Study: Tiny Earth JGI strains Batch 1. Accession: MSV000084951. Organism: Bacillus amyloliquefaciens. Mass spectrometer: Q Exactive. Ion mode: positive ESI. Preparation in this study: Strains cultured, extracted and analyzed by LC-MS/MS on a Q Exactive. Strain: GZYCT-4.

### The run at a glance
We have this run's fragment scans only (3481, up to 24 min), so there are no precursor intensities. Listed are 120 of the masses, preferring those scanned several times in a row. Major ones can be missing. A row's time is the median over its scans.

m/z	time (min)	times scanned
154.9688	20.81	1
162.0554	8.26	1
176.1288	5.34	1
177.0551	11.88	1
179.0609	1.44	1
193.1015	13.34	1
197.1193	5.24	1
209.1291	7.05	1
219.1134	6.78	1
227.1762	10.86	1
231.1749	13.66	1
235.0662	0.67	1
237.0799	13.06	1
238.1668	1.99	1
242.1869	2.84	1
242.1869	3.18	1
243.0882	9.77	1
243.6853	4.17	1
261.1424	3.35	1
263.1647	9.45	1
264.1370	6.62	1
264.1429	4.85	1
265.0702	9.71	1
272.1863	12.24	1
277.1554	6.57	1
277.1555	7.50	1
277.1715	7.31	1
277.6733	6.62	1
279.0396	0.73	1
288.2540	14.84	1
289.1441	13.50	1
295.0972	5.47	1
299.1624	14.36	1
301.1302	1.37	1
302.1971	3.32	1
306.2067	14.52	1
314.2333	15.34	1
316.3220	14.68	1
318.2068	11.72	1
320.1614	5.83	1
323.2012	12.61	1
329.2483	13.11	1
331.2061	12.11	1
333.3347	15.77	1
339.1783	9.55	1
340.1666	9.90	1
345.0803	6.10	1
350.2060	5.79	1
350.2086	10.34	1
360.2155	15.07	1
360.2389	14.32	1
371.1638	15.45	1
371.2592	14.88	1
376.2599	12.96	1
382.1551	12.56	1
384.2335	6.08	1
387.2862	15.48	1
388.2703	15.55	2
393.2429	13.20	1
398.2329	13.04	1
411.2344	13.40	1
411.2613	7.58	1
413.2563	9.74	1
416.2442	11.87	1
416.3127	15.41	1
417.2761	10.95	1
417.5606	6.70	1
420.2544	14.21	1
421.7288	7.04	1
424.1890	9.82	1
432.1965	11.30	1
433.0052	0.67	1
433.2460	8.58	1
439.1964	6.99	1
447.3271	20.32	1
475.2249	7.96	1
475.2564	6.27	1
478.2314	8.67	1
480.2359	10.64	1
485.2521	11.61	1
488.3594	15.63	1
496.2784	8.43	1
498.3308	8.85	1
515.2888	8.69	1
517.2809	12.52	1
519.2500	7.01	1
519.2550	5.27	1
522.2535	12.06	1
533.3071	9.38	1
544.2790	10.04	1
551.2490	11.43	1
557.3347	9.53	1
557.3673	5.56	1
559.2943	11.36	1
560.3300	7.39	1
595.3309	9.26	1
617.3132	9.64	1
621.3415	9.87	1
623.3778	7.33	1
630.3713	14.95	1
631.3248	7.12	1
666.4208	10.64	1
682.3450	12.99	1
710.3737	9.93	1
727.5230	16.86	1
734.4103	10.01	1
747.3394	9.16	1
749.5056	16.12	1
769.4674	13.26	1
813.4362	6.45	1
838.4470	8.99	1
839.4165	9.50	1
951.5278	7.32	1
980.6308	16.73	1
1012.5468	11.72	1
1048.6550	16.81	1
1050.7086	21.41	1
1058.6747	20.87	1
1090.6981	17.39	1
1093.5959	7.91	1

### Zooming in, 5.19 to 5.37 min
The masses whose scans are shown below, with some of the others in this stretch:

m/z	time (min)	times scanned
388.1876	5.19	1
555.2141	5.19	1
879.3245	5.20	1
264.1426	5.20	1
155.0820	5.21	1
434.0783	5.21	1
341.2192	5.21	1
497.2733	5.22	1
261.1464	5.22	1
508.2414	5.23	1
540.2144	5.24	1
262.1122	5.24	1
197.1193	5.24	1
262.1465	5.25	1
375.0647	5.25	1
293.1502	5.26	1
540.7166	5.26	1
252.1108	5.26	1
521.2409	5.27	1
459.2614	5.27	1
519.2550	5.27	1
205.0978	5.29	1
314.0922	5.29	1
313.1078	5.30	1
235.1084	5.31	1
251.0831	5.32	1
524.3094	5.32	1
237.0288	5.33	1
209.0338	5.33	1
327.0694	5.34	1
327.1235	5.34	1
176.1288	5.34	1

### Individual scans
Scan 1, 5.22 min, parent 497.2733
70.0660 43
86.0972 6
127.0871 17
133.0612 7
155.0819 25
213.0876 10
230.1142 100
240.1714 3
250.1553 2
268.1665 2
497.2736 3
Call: [M+H]+ of C22H36N6O7; a weak lead is CCC(C)C(NC(=O)C1CCCN1C(=O)CN)C(=O)N1CCCC1C(=O)NC(CC(N)=O)C(=O)O or something close to it. Estimated probability 0.52.
Candidates for C22H36N6O7 [M+H]+, with the chance of each: CCC(C)C(NC(=O)C1CCCN1C(=O)CN)C(=O)N1CCCC1C(=O)NC(CC(N)=O)C(=O)O, p=0.20 | CC(C)CC(NC(=O)C1CCCN1C(=O)CN)C(=O)N1CCCC1C(=O)NC(CC(N)=O)C(=O)O (in silico), p=0.06 | other, p=0.74
Annotated peaks: m/z 70.0660 C4H8N+ | m/z 86.0972 C5H12N+ | m/z 127.0871 C6H11N2O+ | m/z 133.0612 C4H9N2O3+ | m/z 155.0819 C7H11N2O2+ | m/z 213.0876 C9H13N2O4+ | m/z 230.1142 C9H16N3O4+ | m/z 497.2736 C22H37N6O7+ (precursor)

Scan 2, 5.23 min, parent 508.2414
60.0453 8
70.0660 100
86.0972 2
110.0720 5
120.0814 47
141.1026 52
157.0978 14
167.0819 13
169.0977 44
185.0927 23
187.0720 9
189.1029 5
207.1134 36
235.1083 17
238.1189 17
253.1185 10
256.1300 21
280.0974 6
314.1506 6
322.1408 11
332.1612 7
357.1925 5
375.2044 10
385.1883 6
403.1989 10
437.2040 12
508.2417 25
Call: C23H34N5O8+; most likely C23H33N5O8 as [M+H]+. No structure assigned. Estimated probability 0.95. Class: Polypeptides.
Candidates for C23H33N5O8 [M+H]+, with the chance of each: CC(N)C(=O)N1CCCC1C(=O)NC(CO)C(=O)NC(Cc1ccccc1)C(=O)NC(CO)C(=O)O (in silico), p=0.20 | other, p=0.80
Annotated peaks: m/z 60.0453 C2H6NO+ | m/z 70.0660 C4H8N+ | m/z 110.0720 C5H8N3+ | m/z 120.0814 C8H10N+ | m/z 141.1026 C7H13N2O+ | m/z 157.0978 C7H13N2O2+ | m/z 167.0819 C8H11N2O2+ | m/z 169.0977 C8H13N2O2+ | m/z 185.0927 C8H13N2O3+ | m/z 187.0720 C7H11N2O4+ | m/z 189.1029 C11H13N2O+ | m/z 207.1134 C11H15N2O2+ | m/z 235.1083 C12H15N2O3+ | m/z 238.1189 C11H16N3O3+ | m/z 253.1185 C12H17N2O4+ | m/z 256.1300 C11H18N3O4+ | m/z 314.1506 C17H20N3O3+ | m/z 322.1408 C15H20N3O5+ | m/z 332.1612 C17H22N3O4+ | m/z 375.2044 C19H27N4O4+ | m/z 403.1989 C20H27N4O5+ | m/z 437.2040 C20H29N4O7+ (loss of C3H5NO) | m/z 508.2417 C23H34N5O8+ (precursor)

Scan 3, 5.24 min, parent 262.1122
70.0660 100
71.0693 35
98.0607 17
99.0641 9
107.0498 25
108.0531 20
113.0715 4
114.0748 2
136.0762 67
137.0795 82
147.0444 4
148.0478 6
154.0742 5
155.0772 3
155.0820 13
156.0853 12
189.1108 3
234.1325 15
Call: Small ions: 98.0607 C5H8NO+.

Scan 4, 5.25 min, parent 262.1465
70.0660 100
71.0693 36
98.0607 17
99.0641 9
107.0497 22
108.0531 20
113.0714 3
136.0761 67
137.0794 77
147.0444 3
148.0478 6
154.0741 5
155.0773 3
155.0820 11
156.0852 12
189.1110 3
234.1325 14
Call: Small ions: 98.0607 C5H8NO+.

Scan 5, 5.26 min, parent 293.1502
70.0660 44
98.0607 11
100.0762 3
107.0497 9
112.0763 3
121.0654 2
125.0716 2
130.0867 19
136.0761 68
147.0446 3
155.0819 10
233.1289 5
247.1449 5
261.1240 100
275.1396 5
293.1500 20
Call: C15H21N2O4+; most likely C15H20N2O4 as [M+H]+. No structure assigned. Estimated probability 0.96.
Candidates for C15H20N2O4 [M+H]+, with the chance of each: COCCCC1NC(=O)C(Cc2ccc(O)cc2)NC1=O (in silico), p=0.13 | other, p=0.87
Annotated peaks: m/z 70.0660 C4H8N+ | m/z 98.0607 C5H8NO+ | m/z 107.0497 C7H7O+ | m/z 130.0867 C6H12NO2+ | m/z 136.0761 C8H10NO+ | m/z 155.0819 C7H11N2O2+ | m/z 233.1289 C13H17N2O2+ (loss of C2H4O2) | m/z 247.1449 C14H19N2O2+ (loss of CH2O2) | m/z 261.1240 C14H17N2O3+ (loss of CH4O) | m/z 275.1396 C15H19N2O3+ (loss of H2O) | m/z 293.1500 C15H21N2O4+ (precursor)

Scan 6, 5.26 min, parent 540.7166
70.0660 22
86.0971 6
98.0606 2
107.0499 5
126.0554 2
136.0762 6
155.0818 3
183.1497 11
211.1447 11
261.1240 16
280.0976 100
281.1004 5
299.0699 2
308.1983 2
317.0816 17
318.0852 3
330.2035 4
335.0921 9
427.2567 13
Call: Small ions: 136.0762 C8H10NO+, 86.0971 C5H12N+.

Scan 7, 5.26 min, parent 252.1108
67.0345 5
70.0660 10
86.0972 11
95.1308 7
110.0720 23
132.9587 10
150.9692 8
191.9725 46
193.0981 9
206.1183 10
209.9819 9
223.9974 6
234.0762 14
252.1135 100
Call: Small ions: 110.0720 C5H8N3+, 86.0972 C5H12N+. Often a marker: 110.0720 (histidine immonium), 86.0972 (leucine or isoleucine immonium); isomers are possible.

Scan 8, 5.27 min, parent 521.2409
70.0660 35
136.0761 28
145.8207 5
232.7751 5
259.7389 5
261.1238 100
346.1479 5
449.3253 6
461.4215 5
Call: The ion is C28H33N4O6+. Estimated probability 1.00.
Annotated peaks: m/z 70.0660 C4H8N+ | m/z 136.0761 C8H10NO+ | m/z 261.1238 C14H17N2O3+

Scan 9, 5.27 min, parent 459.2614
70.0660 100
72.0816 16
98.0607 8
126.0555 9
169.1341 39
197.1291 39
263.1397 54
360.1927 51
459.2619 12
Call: C24H35N4O5+; most likely C24H34N4O5 as [M+H]+. No structure assigned. Estimated probability 0.99.
Candidates for C24H34N4O5 [M+H]+, with the chance of each: CC(C)C(N)C(=O)N1CCCC1C(=O)N1CCCC1C(=O)NC(Cc1ccccc1)C(=O)O (in silico), p=0.22 | other, p=0.78
Annotated peaks: m/z 70.0660 C4H8N+ | m/z 72.0816 C4H10N+ | m/z 98.0607 C5H8NO+ | m/z 126.0555 C6H8NO2+ | m/z 169.1341 C9H17N2O+ | m/z 197.1291 C10H17N2O2+ | m/z 263.1397 C14H19N2O3+ | m/z 360.1927 C19H26N3O4+ (loss of C5H9NO) | m/z 459.2619 C24H35N4O5+ (precursor)

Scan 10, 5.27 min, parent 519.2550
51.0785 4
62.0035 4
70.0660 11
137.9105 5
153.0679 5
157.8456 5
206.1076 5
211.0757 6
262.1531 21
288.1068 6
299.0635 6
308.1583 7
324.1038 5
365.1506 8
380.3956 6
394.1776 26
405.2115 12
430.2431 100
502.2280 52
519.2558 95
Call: Elutes with scan 1, and together they fit one molecule, C22H36N6O7, as [M+H]+ there and [M+Na]+ here. That would make the ion C22H36N6NaO7+.
Candidates for C22H36N6O7 [M+Na]+, with the chance of each: CCC(C)C(NC(=O)C1CCCN1C(=O)CN)C(=O)N1CCCC1C(=O)NC(CC(N)=O)C(=O)O, p=0.08 | CC(C)CC(NC(=O)C1CCCN1C(=O)CN)C(=O)N1CCCC1C(=O)NC(CC(N)=O)C(=O)O (in silico), p=0.03 | other, p=0.89
Annotated peaks: m/z 62.0035 C4N+ | m/z 70.0660 C4H8N+ | m/z 211.0757 C14H11O2+ | m/z 262.1531 C12H21N3NaO2+ | m/z 288.1068 C10H19NNaO7+ | m/z 299.0635 C10H11N4O7+ | m/z 308.1583 C10H22N5O6+ | m/z 430.2431 C20H33N5NaO4+ (loss of C2H3NO3) | m/z 502.2280 C22H33N5NaO7+ (loss of NH3) | m/z 519.2558 C22H36N6NaO7+ (precursor)

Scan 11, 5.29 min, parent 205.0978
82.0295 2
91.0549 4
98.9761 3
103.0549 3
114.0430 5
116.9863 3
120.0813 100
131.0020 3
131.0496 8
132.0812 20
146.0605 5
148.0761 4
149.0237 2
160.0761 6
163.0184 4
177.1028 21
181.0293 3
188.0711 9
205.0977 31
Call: The ion is C11H13N2O2+. Estimated probability 1.00. Class: Carboxylic acids and derivatives.
Annotated peaks: m/z 91.0549 C7H7+ | m/z 120.0813 C8H10N+ (loss of C3H3NO2) | m/z 131.0496 C9H7O+ (loss of C2H6N2O) | m/z 132.0812 C9H10N+ (loss of C2H3NO2) | m/z 146.0605 C9H8NO+ (loss of C2H5NO) | m/z 148.0761 C9H10NO+ (loss of C2H3NO) | m/z 160.0761 C10H10NO+ (loss of CH3NO) | m/z 177.1028 C10H13N2O+ (loss of CO) | m/z 188.0711 C11H10NO2+ (loss of NH3) | m/z 205.0977 C11H13N2O2+ (precursor)

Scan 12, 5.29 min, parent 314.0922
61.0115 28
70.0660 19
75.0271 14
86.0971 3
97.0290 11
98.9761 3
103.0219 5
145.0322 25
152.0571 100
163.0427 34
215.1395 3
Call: Likely CSCC1OC(n2cnc3c(=O)[nH]c(N)nc32)C(O)C1O (C11H15N5O4S, [M+H]+). Estimated probability 0.73. Class: 5'-deoxyribonucleosides.
Candidates for C11H15N5O4S [M+H]+, with the chance of each: CSCC1OC(n2cnc3c(=O)[nH]c(N)nc32)C(O)C1O, p=0.73 | other, p=0.27
Annotated peaks: m/z 61.0115 C2H5S+ | m/z 70.0660 C4H8N+ | m/z 75.0271 C3H7S+ | m/z 97.0290 C5H5O2+ | m/z 103.0219 C4H7OS+ | m/z 145.0322 C6H9O2S+ | m/z 152.0571 C5H6N5O+ protonated guanine | m/z 163.0427 C6H11O3S+ from *C1OC(CSC)C(O)C1O

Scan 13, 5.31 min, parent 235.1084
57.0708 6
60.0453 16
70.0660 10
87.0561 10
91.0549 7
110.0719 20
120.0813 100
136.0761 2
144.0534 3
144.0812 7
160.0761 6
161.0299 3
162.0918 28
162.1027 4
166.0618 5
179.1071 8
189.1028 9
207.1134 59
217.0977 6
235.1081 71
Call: [M+H]+ of C12H14N2O3; a weak lead is CYCLO(-PHE-SER), O=C1NC(Cc2ccccc2)C(=O)NC1CO or something close to it. Estimated probability 0.61.
Annotated peaks: m/z 57.0708 C4H9+ | m/z 60.0453 C2H6NO+ | m/z 70.0660 C4H8N+ | m/z 87.0561 C3H7N2O+ | m/z 91.0549 C7H7+ | m/z 120.0813 C8H10N+ | m/z 144.0812 C10H10N+ (loss of C2H5NO3) | m/z 160.0761 C10H10NO+ (loss of C2H5NO2) | m/z 162.0918 C10H12NO+ (loss of C2H3NO2) | m/z 179.1071 C11H15O2+ (loss of CN2O) | m/z 189.1028 C11H13N2O+ (loss of CH2O2) | m/z 207.1134 C11H15N2O2+ (loss of CO) | m/z 217.0977 C12H13N2O2+ (loss of H2O) | m/z 235.1081 C12H15N2O3+ (precursor)

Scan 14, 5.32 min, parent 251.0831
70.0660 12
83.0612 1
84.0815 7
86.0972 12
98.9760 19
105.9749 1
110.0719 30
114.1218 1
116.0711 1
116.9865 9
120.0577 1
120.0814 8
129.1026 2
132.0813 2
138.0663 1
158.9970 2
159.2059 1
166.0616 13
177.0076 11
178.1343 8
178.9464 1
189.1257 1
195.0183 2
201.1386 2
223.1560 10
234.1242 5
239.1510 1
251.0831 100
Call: The ion is C10H16N2NaO2S+. Another ion of the same compound would help confirm this.

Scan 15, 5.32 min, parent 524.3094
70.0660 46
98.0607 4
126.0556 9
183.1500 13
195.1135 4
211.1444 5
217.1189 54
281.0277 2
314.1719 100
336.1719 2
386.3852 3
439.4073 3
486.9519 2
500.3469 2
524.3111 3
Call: C25H42N5O7+; most likely C25H41N5O7 as [M+H]+. No structure assigned. Estimated probability 0.98. Class: Polypeptides.
Candidates for C25H41N5O7 [M+H]+, with the chance of each: CCC(C)C(NC(=O)C1CCCN1)C(=O)N1CCCC1C(=O)N1CCCC1C(=O)NC(C(=O)O)C(C)O (in silico), p=0.13 | other, p=0.87
Annotated peaks: m/z 70.0660 C4H8N+ | m/z 126.0556 C6H8NO2+ | m/z 183.1500 C10H19N2O+ | m/z 195.1135 C10H15N2O2+ | m/z 211.1444 C11H19N2O2+ | m/z 217.1189 C9H17N2O4+ | m/z 314.1719 C14H24N3O5+ | m/z 524.3111 C25H42N5O7+ (precursor)

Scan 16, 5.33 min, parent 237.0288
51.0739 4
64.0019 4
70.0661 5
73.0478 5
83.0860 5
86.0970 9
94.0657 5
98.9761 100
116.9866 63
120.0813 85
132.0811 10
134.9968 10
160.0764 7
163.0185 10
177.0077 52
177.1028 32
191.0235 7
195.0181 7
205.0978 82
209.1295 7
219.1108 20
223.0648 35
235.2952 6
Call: Reads as siloxane background ion. This scan alone may not settle the call. Estimated probability 0.93.

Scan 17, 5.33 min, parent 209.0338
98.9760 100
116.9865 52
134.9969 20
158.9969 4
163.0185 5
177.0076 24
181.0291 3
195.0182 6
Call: Likely calcium adduct ion: CaC5H13O6+. Estimated probability 0.86.

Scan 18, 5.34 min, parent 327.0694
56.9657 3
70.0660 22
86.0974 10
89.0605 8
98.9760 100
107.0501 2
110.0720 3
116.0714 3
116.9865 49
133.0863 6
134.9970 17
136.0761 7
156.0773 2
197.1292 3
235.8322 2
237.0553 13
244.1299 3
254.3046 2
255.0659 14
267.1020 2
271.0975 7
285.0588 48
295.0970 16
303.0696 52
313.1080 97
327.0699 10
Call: Neutral losses: C2H2O to 285.0588. Small ions: 136.0761 C8H10NO+, 133.0863 C6H13O3+, 89.0605 C4H9O2+.

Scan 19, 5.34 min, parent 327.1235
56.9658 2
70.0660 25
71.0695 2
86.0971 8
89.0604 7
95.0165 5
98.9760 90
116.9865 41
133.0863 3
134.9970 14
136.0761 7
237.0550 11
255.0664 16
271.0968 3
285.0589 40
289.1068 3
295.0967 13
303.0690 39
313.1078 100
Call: Neutral losses: CH4O to 295.0967. Small ions: 136.0761 C8H10NO+, 89.0604 C4H9O2+, 86.0971 C5H12N+.

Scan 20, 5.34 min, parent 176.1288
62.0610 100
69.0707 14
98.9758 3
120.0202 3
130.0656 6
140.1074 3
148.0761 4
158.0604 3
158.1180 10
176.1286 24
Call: C8H18NO3+; most likely C8H17NO3 as [M+H]+. No structure assigned. Estimated probability 0.97. Class: Organonitrogen compounds.
Annotated peaks: m/z 62.0610 C2H8NO+ | m/z 69.0707 C5H9+ | m/z 158.1180 C8H16NO2+ (loss of H2O) | m/z 176.1286 C8H18NO3+ (precursor)

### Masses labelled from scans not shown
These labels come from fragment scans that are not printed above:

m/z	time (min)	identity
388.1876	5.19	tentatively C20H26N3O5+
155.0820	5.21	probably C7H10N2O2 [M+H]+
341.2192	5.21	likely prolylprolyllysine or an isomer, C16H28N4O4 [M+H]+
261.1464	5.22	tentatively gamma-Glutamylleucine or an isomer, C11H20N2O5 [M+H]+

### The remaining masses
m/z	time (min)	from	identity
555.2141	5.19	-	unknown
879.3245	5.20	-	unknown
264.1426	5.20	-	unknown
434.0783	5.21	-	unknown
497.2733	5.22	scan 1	tentatively CCC(C)C(NC(=O)C1CCCN1C(=O)CN)C(=O)N1CCCC1C(=O)NC(CC(N)=O)C(=O)O or an isomer, C22H36N6O7 [M+H]+
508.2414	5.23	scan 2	probably C23H33N5O8 [M+H]+
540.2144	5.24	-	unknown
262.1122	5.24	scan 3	unknown
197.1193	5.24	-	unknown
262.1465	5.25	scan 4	unknown
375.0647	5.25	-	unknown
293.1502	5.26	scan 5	probably C15H20N2O4 [M+H]+
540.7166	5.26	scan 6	unknown
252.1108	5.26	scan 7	unknown
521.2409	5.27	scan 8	C28H33N4O6+
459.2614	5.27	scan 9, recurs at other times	probably C24H34N4O5 [M+H]+ (perhaps background, or a peak's tail)
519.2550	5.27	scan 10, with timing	probably [M+Na]+ of the molecule that gives 497.2733 (C22H36N6O7)
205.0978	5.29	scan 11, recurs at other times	C11H13N2O2+ (perhaps background, or a peak's tail)
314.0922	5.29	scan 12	likely CSCC1OC(n2cnc3c(=O)[nH]c(N)nc32)C(O)C1O, C11H15N5O4S [M+H]+
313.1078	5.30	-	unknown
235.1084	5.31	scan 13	tentatively CYCLO(-PHE-SER) or an isomer, C12H14N2O3 [M+H]+
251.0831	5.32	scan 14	probably C10H16N2NaO2S+
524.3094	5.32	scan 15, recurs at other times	probably C25H41N5O7 [M+H]+ (perhaps background, or a peak's tail)
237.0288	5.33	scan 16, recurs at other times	probably a siloxane background ion (perhaps background, or a peak's tail)
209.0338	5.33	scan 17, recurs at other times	probably a calcium adduct ion (perhaps background, or a peak's tail)
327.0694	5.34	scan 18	unknown
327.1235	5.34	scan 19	unknown
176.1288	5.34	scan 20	probably C8H17NO3 [M+H]+

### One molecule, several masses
- At 5.22 min, 2 masses probably come from one molecule, tentatively CCC(C)C(NC(=O)C1CCCN1C(=O)CN)C(=O)N1CCCC1C(=O)NC(CC(N)=O)C(=O)O or an isomer (C22H36N6O7): 497.2733 [M+H]+ and 519.2550 [M+Na]+.